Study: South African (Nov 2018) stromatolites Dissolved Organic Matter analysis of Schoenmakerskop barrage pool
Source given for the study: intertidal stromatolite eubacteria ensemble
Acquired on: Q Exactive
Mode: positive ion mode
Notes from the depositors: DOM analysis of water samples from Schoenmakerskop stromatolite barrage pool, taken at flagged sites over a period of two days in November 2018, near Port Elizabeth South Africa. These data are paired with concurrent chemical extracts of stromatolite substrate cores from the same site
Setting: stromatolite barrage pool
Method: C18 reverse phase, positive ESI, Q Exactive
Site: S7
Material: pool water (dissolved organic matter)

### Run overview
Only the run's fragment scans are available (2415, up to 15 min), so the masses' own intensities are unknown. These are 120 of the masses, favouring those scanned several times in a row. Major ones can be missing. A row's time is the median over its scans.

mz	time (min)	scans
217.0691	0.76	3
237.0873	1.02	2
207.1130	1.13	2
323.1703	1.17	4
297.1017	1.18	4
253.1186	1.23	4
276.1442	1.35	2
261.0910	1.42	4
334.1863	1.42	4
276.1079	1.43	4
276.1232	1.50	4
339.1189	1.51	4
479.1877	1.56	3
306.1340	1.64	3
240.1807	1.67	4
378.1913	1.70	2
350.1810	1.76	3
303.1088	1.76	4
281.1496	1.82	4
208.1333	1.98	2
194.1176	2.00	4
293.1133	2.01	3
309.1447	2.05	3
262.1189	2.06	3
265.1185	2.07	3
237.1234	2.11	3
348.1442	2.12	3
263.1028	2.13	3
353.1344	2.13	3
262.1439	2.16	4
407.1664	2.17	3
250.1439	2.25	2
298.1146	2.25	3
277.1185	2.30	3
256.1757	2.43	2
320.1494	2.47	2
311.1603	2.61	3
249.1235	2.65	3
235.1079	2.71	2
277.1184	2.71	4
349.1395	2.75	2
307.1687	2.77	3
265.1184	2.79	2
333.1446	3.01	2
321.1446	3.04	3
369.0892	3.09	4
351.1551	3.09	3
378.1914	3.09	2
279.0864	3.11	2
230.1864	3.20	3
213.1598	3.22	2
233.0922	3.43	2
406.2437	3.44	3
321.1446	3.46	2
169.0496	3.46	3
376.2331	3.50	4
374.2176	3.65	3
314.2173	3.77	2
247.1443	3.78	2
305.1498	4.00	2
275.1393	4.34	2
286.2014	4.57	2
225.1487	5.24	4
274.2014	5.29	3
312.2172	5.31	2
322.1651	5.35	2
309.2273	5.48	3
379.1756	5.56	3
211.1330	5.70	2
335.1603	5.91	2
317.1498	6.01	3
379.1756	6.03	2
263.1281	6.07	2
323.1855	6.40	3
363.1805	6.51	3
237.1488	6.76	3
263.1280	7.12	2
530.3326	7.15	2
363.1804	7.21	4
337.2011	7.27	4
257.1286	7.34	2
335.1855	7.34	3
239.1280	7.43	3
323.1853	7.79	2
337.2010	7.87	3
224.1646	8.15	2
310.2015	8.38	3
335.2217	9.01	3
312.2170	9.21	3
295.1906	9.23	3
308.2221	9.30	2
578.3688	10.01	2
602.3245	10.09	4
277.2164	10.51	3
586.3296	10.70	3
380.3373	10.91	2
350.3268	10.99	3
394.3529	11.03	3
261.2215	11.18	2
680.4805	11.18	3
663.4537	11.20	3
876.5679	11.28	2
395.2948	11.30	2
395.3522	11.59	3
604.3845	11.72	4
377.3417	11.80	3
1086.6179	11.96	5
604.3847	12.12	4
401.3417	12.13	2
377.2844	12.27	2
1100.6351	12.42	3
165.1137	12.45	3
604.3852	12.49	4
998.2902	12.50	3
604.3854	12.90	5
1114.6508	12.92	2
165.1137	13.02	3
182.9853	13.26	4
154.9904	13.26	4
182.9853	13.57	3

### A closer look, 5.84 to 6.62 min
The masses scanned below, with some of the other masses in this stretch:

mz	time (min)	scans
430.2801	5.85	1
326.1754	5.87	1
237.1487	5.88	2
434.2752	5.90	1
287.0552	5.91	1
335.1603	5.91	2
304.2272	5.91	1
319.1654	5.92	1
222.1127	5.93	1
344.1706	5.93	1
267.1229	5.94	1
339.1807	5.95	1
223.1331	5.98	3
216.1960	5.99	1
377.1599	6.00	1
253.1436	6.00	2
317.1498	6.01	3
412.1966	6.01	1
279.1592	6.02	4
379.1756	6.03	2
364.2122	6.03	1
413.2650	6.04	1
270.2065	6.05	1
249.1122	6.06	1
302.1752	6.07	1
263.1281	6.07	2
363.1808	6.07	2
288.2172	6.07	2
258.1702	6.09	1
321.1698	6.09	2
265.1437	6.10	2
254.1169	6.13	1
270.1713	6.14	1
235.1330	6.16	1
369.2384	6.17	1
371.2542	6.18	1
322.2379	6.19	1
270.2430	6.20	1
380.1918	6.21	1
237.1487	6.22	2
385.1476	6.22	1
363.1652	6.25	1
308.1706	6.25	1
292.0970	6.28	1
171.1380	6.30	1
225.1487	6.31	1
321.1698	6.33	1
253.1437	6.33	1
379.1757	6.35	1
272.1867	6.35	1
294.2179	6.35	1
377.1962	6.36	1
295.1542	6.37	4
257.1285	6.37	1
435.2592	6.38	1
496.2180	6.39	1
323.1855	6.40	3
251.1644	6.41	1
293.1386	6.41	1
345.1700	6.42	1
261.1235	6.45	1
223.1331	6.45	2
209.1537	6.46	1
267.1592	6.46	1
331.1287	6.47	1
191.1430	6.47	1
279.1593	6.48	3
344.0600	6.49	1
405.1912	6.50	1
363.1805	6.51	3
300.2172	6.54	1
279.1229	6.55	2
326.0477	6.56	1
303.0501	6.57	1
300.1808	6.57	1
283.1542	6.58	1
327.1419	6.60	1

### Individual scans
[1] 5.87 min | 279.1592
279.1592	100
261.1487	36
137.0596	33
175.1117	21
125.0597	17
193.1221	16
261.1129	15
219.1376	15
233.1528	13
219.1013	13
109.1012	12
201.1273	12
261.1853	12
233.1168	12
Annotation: Ion formula C16H23O4+; adduct and structure open. Estimated probability 1.00.
Annotated peaks: 109.1012 C8H13+; 125.0597 C7H9O2+; 137.0596 C8H9O2+; 175.1117 C12H15O+; 193.1221 C12H17O2+; 201.1273 C14H17O+; 219.1013 C13H15O3+; 219.1376 C14H19O2+; 233.1168 C14H17O3+; 233.1528 C15H21O2+; 261.1487 C16H21O3+; 279.1592 precursor

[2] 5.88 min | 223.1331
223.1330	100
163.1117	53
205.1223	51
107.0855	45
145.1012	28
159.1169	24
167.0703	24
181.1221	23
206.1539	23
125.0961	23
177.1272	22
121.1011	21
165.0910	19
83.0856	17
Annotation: Level 3: related to the [M+H-H2O]+ ion of 2-(6-hydroxy-6-methyloctyl)-2H-furan-5-one, CCC(C)(O)CCCCCC1C=CC(=O)O1, with +O -H2 (+13.9793 Da). That gives C13H19O3+. Treat the relationship as a lead only.
Annotated peaks: 83.0856 C6H11+; 107.0855 C8H11+; 125.0961 C8H13O+; 163.1117 C11H15O+; 167.0703 C9H11O3+; 177.1272 C12H17O+; 205.1223 C13H17O2+; 223.1330 precursor

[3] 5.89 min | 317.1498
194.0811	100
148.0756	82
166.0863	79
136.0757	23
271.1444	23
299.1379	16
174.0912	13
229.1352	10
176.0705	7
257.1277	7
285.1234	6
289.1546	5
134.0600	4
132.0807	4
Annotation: Ion formula C17H21N2O4+; adduct and structure open. Estimated probability 0.99.
Annotated peaks: 132.0807 C9H10N+; 134.0600 C8H8NO+; 136.0757 C8H10NO+; 148.0756 C9H10NO+; 166.0863 C9H12NO2+; 174.0912 C11H12NO+; 176.0705 C10H10NO2+; 194.0811 C10H12NO3+; 257.1277 C15H17N2O2+; 271.1444 C16H19N2O2+; 285.1234 C16H17N2O3+; 289.1546 C16H21N2O3+

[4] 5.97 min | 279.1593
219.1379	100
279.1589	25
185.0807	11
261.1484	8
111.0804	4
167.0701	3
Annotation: Ion formula C16H23O4+; adduct and structure open. Estimated probability 0.99.
Annotated peaks: 111.0804 C7H11O+; 185.0807 C9H13O4+; 219.1379 C14H19O2+; 261.1484 C16H21O3+; 279.1589 precursor

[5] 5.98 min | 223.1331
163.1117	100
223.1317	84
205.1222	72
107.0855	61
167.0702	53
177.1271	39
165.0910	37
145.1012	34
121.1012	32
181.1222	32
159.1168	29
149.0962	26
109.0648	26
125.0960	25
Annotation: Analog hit: 2-(6-hydroxy-6-methyloctyl)-2H-furan-5-one | CCC(C)(O)CCCCCC1C=CC(=O)O1 | [M+H-H2O]+ | delta +13.9793 | +O -H2. That gives C13H19O3+. The link is tentative.
Annotated peaks: 107.0855 C8H11+; 109.0648 C7H9O+; 125.0960 C8H13O+; 149.0962 C10H13O+; 163.1117 C11H15O+; 167.0702 C9H11O3+; 177.1271 C12H17O+; 205.1222 C13H17O2+; 223.1317 precursor

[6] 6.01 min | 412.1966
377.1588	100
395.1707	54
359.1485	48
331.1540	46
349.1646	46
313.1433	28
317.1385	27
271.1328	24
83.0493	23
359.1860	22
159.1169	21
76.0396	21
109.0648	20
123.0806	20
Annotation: Ion formula probably C20H30NO8+. Another ion of the same compound would help confirm this. Estimated probability 0.53.
Annotated peaks: 83.0493 C5H7O+; 109.0648 C7H9O+; 159.1169 C12H15+; 271.1328 C17H19O3+; 313.1433 C19H21O4+; 317.1385 C18H21O5+; 331.1540 C19H23O5+; 349.1646 C19H25O6+; 359.1485 C20H23O6+; 377.1588 C20H25O7+; 395.1707 C20H27O8+

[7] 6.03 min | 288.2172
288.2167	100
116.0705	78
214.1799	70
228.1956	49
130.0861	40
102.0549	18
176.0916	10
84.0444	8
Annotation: Ion formula C15H30NO4+; adduct and structure open. Estimated probability 1.00.
Annotated peaks: 84.0444 C4H6NO+; 102.0549 C4H8NO2+; 116.0705 C5H10NO2+; 130.0861 C6H12NO2+; 176.0916 C7H14NO4+; 214.1799 C12H24NO2+; 228.1956 C13H26NO2+; 288.2167 precursor

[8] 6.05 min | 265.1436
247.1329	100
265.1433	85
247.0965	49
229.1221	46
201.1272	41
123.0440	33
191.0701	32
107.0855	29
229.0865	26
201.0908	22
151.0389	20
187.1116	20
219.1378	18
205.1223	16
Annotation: C15H21O4+; most likely C15H20O4 as [M+H]+. No structure assigned. Estimated probability 0.94. Class: Prenol lipids.
Annotated peaks: 107.0855 C8H11+; 123.0440 C7H7O2+; 151.0389 C8H7O3+; 187.1116 C13H15O+; 191.0701 C11H11O3+; 201.0908 C13H13O2+; 201.1272 C14H17O+; 205.1223 C13H17O2+; 219.1378 C14H19O2+; 229.1221 C15H17O2+; 247.1329 C15H19O3+; 265.1433 precursor

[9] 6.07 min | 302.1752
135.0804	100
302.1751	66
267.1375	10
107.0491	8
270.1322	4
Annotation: C18H24NO3+; most likely C18H20O3 as [M+NH4]+. No structure assigned. Estimated probability 0.86. Class: Benzene and substituted derivatives.
Annotated peaks: 107.0491 C7H7O+; 267.1375 C18H19O2+; 302.1751 precursor

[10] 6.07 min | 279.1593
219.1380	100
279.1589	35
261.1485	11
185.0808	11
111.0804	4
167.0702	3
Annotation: Ion formula C16H23O4+; adduct and structure open. Estimated probability 0.99.
Annotated peaks: 111.0804 C7H11O+; 185.0808 C9H13O4+; 219.1380 C14H19O2+; 261.1485 C16H21O3+; 279.1589 precursor

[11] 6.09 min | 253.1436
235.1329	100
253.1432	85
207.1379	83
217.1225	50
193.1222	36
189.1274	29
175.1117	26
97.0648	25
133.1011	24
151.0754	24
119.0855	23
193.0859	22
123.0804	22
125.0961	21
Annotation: Ion formula C14H21O4+; adduct and structure open. Estimated probability 1.00.
Annotated peaks: 97.0648 C6H9O+; 119.0855 C9H11+; 125.0961 C8H13O+; 151.0754 C9H11O2+; 175.1117 C12H15O+; 189.1274 C13H17O+; 193.0859 C11H13O3+; 193.1222 C12H17O2+; 207.1379 C13H19O2+; 217.1225 C14H17O2+; 235.1329 C14H19O3+; 253.1432 precursor

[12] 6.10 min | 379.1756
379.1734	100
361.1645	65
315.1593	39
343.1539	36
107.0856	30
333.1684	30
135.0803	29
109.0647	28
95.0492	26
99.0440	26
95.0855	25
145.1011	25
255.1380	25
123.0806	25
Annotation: C20H27O7+; most likely C20H26O7 as [M+H]+. No structure assigned. Estimated probability 0.94.
Annotated peaks: 95.0492 C6H7O+; 95.0855 C7H11+; 99.0440 C5H7O2+; 107.0856 C8H11+; 109.0647 C7H9O+; 255.1380 C17H19O2+; 315.1593 C19H23O4+; 343.1539 C20H23O5+; 361.1645 C20H25O6+; 379.1734 precursor

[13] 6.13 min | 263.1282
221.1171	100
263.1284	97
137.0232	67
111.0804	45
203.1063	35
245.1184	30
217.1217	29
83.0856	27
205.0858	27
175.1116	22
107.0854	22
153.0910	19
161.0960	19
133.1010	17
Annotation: Ion formula C15H19O4+; adduct and structure open. Estimated probability 1.00.
Annotated peaks: 83.0856 C6H11+; 107.0854 C8H11+; 111.0804 C7H11O+; 137.0232 C7H5O3+; 153.0910 C9H13O2+; 161.0960 C11H13O+; 175.1116 C12H15O+; 203.1063 C13H15O2+; 205.0858 C12H13O3+; 217.1217 C14H17O2+; 221.1171 C13H17O3+; 263.1284 precursor

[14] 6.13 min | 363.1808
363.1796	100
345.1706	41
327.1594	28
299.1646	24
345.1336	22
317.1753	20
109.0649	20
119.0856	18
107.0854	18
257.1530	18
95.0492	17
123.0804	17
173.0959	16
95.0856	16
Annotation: C20H27O6+; most likely C20H26O6 as [M+H]+. No structure assigned. Estimated probability 0.87.
Annotated peaks: 95.0492 C6H7O+; 95.0856 C7H11+; 107.0854 C8H11+; 109.0649 C7H9O+; 119.0856 C9H11+; 173.0959 C12H13O+; 257.1530 C17H21O2+; 299.1646 C19H23O3+; 317.1753 C19H25O4+; 327.1594 C20H23O4+; 345.1706 C20H25O5+; 363.1796 precursor

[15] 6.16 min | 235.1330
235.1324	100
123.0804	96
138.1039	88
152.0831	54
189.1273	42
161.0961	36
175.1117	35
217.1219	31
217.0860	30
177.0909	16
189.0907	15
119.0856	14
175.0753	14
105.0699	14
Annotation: Ion formula C14H19O3+; adduct and structure open. Estimated probability 1.00.
Annotated peaks: 105.0699 C8H9+; 119.0856 C9H11+; 152.0831 C9H12O2+•; 161.0961 C11H13O+; 175.0753 C11H11O2+; 175.1117 C12H15O+; 177.0909 C11H13O2+; 189.0907 C12H13O2+; 189.1273 C13H17O+; 217.1219 C14H17O2+; 235.1324 precursor

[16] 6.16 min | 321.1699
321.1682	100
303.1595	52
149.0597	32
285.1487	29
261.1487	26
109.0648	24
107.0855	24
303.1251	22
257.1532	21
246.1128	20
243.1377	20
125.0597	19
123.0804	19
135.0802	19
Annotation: Ion formula C18H25O5+; adduct and structure open. Estimated probability 0.99.
Annotated peaks: 107.0855 C8H11+; 109.0648 C7H9O+; 125.0597 C7H9O2+; 149.0597 C9H9O2+; 243.1377 C16H19O2+; 257.1532 C17H21O2+; 261.1487 C16H21O3+; 285.1487 C18H21O3+; 303.1595 C18H23O4+; 321.1682 precursor

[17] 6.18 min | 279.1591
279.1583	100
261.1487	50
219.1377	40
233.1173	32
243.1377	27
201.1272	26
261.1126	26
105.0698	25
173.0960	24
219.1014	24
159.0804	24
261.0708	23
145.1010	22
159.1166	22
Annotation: Ion formula C16H23O4+; adduct and structure open. Estimated probability 1.00.
Annotated peaks: 105.0698 C8H9+; 159.0804 C11H11O+; 159.1166 C12H15+; 173.0960 C12H13O+; 201.1272 C14H17O+; 219.1014 C13H15O3+; 219.1377 C14H19O2+; 233.1173 C14H17O3+; 243.1377 C16H19O2+; 261.1487 C16H21O3+; 279.1583 precursor

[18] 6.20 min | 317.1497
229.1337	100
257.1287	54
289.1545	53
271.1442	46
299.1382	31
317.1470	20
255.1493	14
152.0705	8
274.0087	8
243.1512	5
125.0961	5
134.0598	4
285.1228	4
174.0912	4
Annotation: C17H21N2O4+; most likely C17H20N2O4 as [M+H]+. No structure assigned. Estimated probability 0.85. Class: Tetrapyrroles and derivatives.
Annotated peaks: 125.0961 C8H13O+; 134.0598 C8H8NO+; 152.0705 C8H10NO2+; 229.1337 C14H17N2O+; 255.1493 C16H19N2O+; 257.1287 C15H17N2O2+; 271.1442 C16H19N2O2+; 285.1228 C16H17N2O3+; 289.1545 C16H21N2O3+; 299.1382 C17H19N2O3+; 317.1470 precursor
Structure candidates for C17H20N2O4 [M+H]+, most likely first: CCC1=C(C)C(=O)NC1=Cc1[nH]c(C=O)c(CCC(=O)O)c1C (in silico), p=0.11; CCC1=C(C)C(=Cc2[nH]c(C=O)c(CCC(=O)O)c2C)NC1=O (in silico), p=0.05; not listed, p=0.84

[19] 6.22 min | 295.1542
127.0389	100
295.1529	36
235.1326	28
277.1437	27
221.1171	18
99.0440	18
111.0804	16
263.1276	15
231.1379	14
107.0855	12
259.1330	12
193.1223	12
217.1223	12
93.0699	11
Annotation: C16H23O5+; most likely C16H22O5 as [M+H]+. No structure assigned. Estimated probability 0.90.
Annotated peaks: 93.0699 C7H9+; 99.0440 C5H7O2+; 107.0855 C8H11+; 111.0804 C7H11O+; 127.0389 C6H7O3+; 193.1223 C12H17O2+; 217.1223 C14H17O2+; 221.1171 C13H17O3+; 231.1379 C15H19O2+; 235.1326 C14H19O3+; 259.1330 C16H19O3+; 263.1276 C15H19O4+; 277.1437 C16H21O4+; 295.1529 precursor

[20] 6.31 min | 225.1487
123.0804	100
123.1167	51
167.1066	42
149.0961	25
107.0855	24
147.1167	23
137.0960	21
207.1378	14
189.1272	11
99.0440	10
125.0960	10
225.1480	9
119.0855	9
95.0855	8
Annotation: C13H21O3+; most likely C13H20O3 as [M+H]+. No structure assigned. Estimated probability 0.86.
Annotated peaks: 95.0855 C7H11+; 99.0440 C5H7O2+; 107.0855 C8H11+; 119.0855 C9H11+; 123.1167 C9H15+; 125.0960 C8H13O+; 137.0960 C9H13O+; 147.1167 C11H15+; 149.0961 C10H13O+; 167.1066 C10H15O2+; 189.1272 C13H17O+; 207.1378 C13H19O2+; 225.1480 precursor

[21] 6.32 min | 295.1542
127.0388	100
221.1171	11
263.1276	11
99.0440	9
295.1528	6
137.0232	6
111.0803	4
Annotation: C16H23O5+; most likely C16H22O5 as [M+H]+. No structure assigned. Estimated probability 0.93.
Annotated peaks: 99.0440 C5H7O2+; 111.0803 C7H11O+; 127.0388 C6H7O3+; 137.0232 C7H5O3+; 221.1171 C13H17O3+; 263.1276 C15H19O4+; 295.1528 precursor

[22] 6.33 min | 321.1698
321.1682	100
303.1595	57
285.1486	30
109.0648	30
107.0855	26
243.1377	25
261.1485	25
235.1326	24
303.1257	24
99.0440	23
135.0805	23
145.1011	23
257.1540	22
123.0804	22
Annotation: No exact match. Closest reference: artemisinin, CC1CCC2C(C)C(=O)OC3OC4(C)CCC1C32OO4 ([M+H-H2O]+ 265.1434), shifted by +56.0262 (+C3H4O). That gives C18H25O5+. The link is tentative.
Annotated peaks: 99.0440 C5H7O2+; 107.0855 C8H11+; 109.0648 C7H9O+; 235.1326 C14H19O3+; 243.1377 C16H19O2+; 257.1540 C17H21O2+; 261.1485 C16H21O3+; 285.1486 C18H21O3+; 303.1595 C18H23O4+; 321.1682 precursor

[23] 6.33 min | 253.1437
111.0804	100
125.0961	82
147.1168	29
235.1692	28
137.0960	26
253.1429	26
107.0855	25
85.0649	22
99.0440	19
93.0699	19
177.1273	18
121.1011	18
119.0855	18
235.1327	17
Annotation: Ion formula C14H21O4+; adduct and structure open. Estimated probability 1.00.
Annotated peaks: 85.0649 C5H9O+; 93.0699 C7H9+; 99.0440 C5H7O2+; 107.0855 C8H11+; 111.0804 C7H11O+; 119.0855 C9H11+; 125.0961 C8H13O+; 137.0960 C9H13O+; 147.1168 C11H15+; 177.1273 C12H17O+; 235.1327 C14H19O3+; 253.1429 precursor

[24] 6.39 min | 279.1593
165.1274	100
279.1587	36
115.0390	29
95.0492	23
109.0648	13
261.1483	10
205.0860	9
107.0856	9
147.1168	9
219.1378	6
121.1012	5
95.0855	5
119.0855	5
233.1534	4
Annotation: Ion formula C16H23O4+; adduct and structure open. Estimated probability 0.99.
Annotated peaks: 95.0492 C6H7O+; 95.0855 C7H11+; 107.0856 C8H11+; 109.0648 C7H9O+; 115.0390 C5H7O3+; 119.0855 C9H11+; 147.1168 C11H15+; 165.1274 C11H17O+; 205.0860 C12H13O3+; 219.1378 C14H19O2+; 233.1534 C15H21O2+; 261.1483 C16H21O3+; 279.1587 precursor

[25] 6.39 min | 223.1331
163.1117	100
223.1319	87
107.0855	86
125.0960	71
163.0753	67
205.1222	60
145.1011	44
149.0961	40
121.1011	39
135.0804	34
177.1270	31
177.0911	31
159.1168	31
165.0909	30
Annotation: Ion formula C13H19O3+; adduct and structure open. Estimated probability 1.00.
Annotated peaks: 107.0855 C8H11+; 125.0960 C8H13O+; 149.0961 C10H13O+; 159.1168 C12H15+; 163.0753 C10H11O2+; 163.1117 C11H15O+; 165.0909 C10H13O2+; 177.0911 C11H13O2+; 177.1270 C12H17O+; 205.1222 C13H17O2+; 223.1319 precursor

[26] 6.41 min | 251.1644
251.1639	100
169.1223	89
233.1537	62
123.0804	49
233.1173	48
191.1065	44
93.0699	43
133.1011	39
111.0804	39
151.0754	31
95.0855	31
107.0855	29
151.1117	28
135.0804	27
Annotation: C15H23O3+; most likely C15H22O3 as [M+H]+. No structure assigned. Estimated probability 0.83.
Annotated peaks: 93.0699 C7H9+; 95.0855 C7H11+; 107.0855 C8H11+; 111.0804 C7H11O+; 151.0754 C9H11O2+; 151.1117 C10H15O+; 169.1223 C10H17O2+; 191.1065 C12H15O2+; 233.1537 C15H21O2+; 251.1639 precursor

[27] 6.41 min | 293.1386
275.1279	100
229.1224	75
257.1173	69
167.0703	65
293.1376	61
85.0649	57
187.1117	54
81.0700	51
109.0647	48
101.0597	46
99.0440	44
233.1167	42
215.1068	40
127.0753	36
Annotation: Ion formula C16H21O5+; adduct and structure open. Estimated probability 1.00.
Annotated peaks: 81.0700 C6H9+; 85.0649 C5H9O+; 99.0440 C5H7O2+; 101.0597 C5H9O2+; 109.0647 C7H9O+; 127.0753 C7H11O2+; 167.0703 C9H11O3+; 187.1117 C13H15O+; 215.1068 C14H15O2+; 229.1224 C15H17O2+; 233.1167 C14H17O3+; 257.1173 C16H17O3+; 275.1279 C16H19O4+; 293.1376 precursor

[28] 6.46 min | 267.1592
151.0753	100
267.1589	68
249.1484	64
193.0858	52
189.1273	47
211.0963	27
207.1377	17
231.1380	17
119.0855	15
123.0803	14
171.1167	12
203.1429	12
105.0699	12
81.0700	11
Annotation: C15H23O4+; most likely C15H22O4 as [M+H]+. No structure assigned. Estimated probability 0.79.
Annotated peaks: 81.0700 C6H9+; 105.0699 C8H9+; 119.0855 C9H11+; 151.0753 C9H11O2+; 171.1167 C13H15+; 189.1273 C13H17O+; 193.0858 C11H13O3+; 203.1429 C14H19O+; 207.1377 C13H19O2+; 211.0963 C11H15O4+; 231.1380 C15H19O2+; 249.1484 C15H21O3+; 267.1589 precursor

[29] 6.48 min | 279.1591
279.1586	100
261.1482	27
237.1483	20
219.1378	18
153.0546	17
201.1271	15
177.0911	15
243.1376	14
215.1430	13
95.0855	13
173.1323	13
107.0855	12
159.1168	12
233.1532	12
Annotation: Ion formula C16H23O4+; adduct and structure open. Estimated probability 1.00.
Annotated peaks: 95.0855 C7H11+; 107.0855 C8H11+; 153.0546 C8H9O3+; 159.1168 C12H15+; 173.1323 C13H17+; 177.0911 C11H13O2+; 201.1271 C14H17O+; 215.1430 C15H19O+; 219.1378 C14H19O2+; 233.1532 C15H21O2+; 237.1483 C14H21O3+; 243.1376 C16H19O2+; 261.1482 C16H21O3+; 279.1586 precursor

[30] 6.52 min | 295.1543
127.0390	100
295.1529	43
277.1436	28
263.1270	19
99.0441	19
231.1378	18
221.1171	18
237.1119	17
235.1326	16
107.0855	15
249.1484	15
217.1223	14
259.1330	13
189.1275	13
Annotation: C16H23O5+; most likely C16H22O5 as [M+H]+. No structure assigned. Estimated probability 0.90.
Annotated peaks: 99.0441 C5H7O2+; 107.0855 C8H11+; 127.0390 C6H7O3+; 189.1275 C13H17O+; 217.1223 C14H17O2+; 221.1171 C13H17O3+; 231.1378 C15H19O2+; 235.1326 C14H19O3+; 237.1119 C13H17O4+; 249.1484 C15H21O3+; 259.1330 C16H19O3+; 263.1270 C15H19O4+; 277.1436 C16H21O4+; 295.1529 precursor

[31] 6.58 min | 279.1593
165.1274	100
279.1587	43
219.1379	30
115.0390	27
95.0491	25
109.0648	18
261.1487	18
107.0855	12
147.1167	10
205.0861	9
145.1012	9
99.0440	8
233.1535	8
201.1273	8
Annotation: Ion formula C16H23O4+; adduct and structure open. Estimated probability 0.99.
Annotated peaks: 95.0491 C6H7O+; 99.0440 C5H7O2+; 107.0855 C8H11+; 109.0648 C7H9O+; 115.0390 C5H7O3+; 147.1167 C11H15+; 165.1274 C11H17O+; 201.1273 C14H17O+; 205.0861 C12H13O3+; 219.1379 C14H19O2+; 233.1535 C15H21O2+; 261.1487 C16H21O3+; 279.1587 precursor

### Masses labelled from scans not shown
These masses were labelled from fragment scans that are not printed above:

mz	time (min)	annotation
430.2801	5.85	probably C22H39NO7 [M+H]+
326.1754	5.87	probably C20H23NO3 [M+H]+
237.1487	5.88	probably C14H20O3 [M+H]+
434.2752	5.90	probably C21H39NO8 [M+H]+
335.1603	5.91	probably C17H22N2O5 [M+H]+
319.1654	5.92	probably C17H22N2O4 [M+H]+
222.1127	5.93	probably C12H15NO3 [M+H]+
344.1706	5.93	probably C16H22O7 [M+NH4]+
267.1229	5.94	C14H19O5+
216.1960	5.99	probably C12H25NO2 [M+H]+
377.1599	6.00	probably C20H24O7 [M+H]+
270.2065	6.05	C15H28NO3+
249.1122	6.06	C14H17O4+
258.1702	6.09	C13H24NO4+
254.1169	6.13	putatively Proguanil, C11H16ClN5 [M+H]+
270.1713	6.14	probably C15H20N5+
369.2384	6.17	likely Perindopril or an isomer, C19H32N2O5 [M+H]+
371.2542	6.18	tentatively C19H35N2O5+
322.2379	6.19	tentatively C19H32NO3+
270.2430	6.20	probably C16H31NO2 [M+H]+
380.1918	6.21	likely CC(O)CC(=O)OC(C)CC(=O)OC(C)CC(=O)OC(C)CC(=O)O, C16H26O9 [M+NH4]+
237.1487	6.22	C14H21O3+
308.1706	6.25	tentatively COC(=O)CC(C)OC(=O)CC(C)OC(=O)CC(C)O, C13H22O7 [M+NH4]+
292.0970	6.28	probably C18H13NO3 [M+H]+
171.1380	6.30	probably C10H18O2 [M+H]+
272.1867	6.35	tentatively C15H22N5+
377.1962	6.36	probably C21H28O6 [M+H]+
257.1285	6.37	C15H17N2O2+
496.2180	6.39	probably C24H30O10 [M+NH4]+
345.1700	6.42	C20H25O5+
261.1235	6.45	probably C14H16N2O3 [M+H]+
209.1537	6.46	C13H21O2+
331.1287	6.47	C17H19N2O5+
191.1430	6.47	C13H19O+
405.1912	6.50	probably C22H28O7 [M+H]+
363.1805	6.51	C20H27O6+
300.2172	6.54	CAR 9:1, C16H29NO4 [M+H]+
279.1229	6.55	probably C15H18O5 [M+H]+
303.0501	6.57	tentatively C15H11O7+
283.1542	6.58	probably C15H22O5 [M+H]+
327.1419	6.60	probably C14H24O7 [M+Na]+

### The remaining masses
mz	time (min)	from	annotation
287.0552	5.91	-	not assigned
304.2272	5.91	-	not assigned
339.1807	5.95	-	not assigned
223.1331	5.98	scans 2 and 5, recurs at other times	C13H19O3+ (perhaps background, or a peak's tail)
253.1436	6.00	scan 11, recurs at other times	C14H21O4+ (perhaps background, or a peak's tail)
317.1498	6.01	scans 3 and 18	probably C17H20N2O4 [M+H]+
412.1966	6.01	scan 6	tentatively C20H30NO8+
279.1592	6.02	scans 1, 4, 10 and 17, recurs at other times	C16H23O4+ (perhaps background, or a peak's tail)
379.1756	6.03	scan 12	probably C20H26O7 [M+H]+
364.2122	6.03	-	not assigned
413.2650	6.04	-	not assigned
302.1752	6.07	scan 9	probably C18H20O3 [M+NH4]+
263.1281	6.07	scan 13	C15H19O4+
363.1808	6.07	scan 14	probably C20H26O6 [M+H]+
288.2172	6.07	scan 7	C15H30NO4+
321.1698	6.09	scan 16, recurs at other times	C18H25O5+ (perhaps background, or a peak's tail)
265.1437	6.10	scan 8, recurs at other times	probably C15H20O4 [M+H]+ (perhaps background, or a peak's tail)
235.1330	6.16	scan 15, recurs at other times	C14H19O3+ (perhaps background, or a peak's tail)
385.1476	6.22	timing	probably [M+Na]+ of the molecule that gives 380.1918 (C16H26O9)
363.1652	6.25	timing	probably [M+H]+ of the molecule that gives 380.1918 (C16H26O9)
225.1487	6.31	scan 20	probably C13H20O3 [M+H]+
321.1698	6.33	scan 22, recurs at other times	C18H25O5+ (perhaps background, or a peak's tail)
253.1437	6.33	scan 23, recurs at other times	C14H21O4+ (perhaps background, or a peak's tail)
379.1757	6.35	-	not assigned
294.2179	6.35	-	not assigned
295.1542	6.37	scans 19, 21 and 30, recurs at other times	probably C16H22O5 [M+H]+ (perhaps background, or a peak's tail)
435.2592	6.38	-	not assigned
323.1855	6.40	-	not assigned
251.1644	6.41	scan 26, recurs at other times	probably C15H22O3 [M+H]+ (perhaps background, or a peak's tail)
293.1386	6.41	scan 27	C16H21O5+
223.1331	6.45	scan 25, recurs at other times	C13H19O3+ (perhaps background, or a peak's tail)
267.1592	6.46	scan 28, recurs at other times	probably C15H22O4 [M+H]+ (perhaps background, or a peak's tail)
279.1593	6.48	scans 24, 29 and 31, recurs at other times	C16H23O4+ (perhaps background, or a peak's tail)
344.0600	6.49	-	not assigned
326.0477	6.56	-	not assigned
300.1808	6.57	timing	probably [M+NH4]+ of the molecule that gives 283.1542 (C15H22O5)

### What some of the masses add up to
- At 6.21 min, 3 masses probably come from one molecule, likely CC(O)CC(=O)OC(C)CC(=O)OC(C)CC(=O)OC(C)CC(=O)O (C16H26O9): 380.1918 [M+NH4]+, 363.1652 [M+H]+ and 385.1476 [M+Na]+.
- At 6.58 min, 2 masses probably come from one molecule, C15H22O5: 283.1542 [M+H]+ and 300.1808 [M+NH4]+.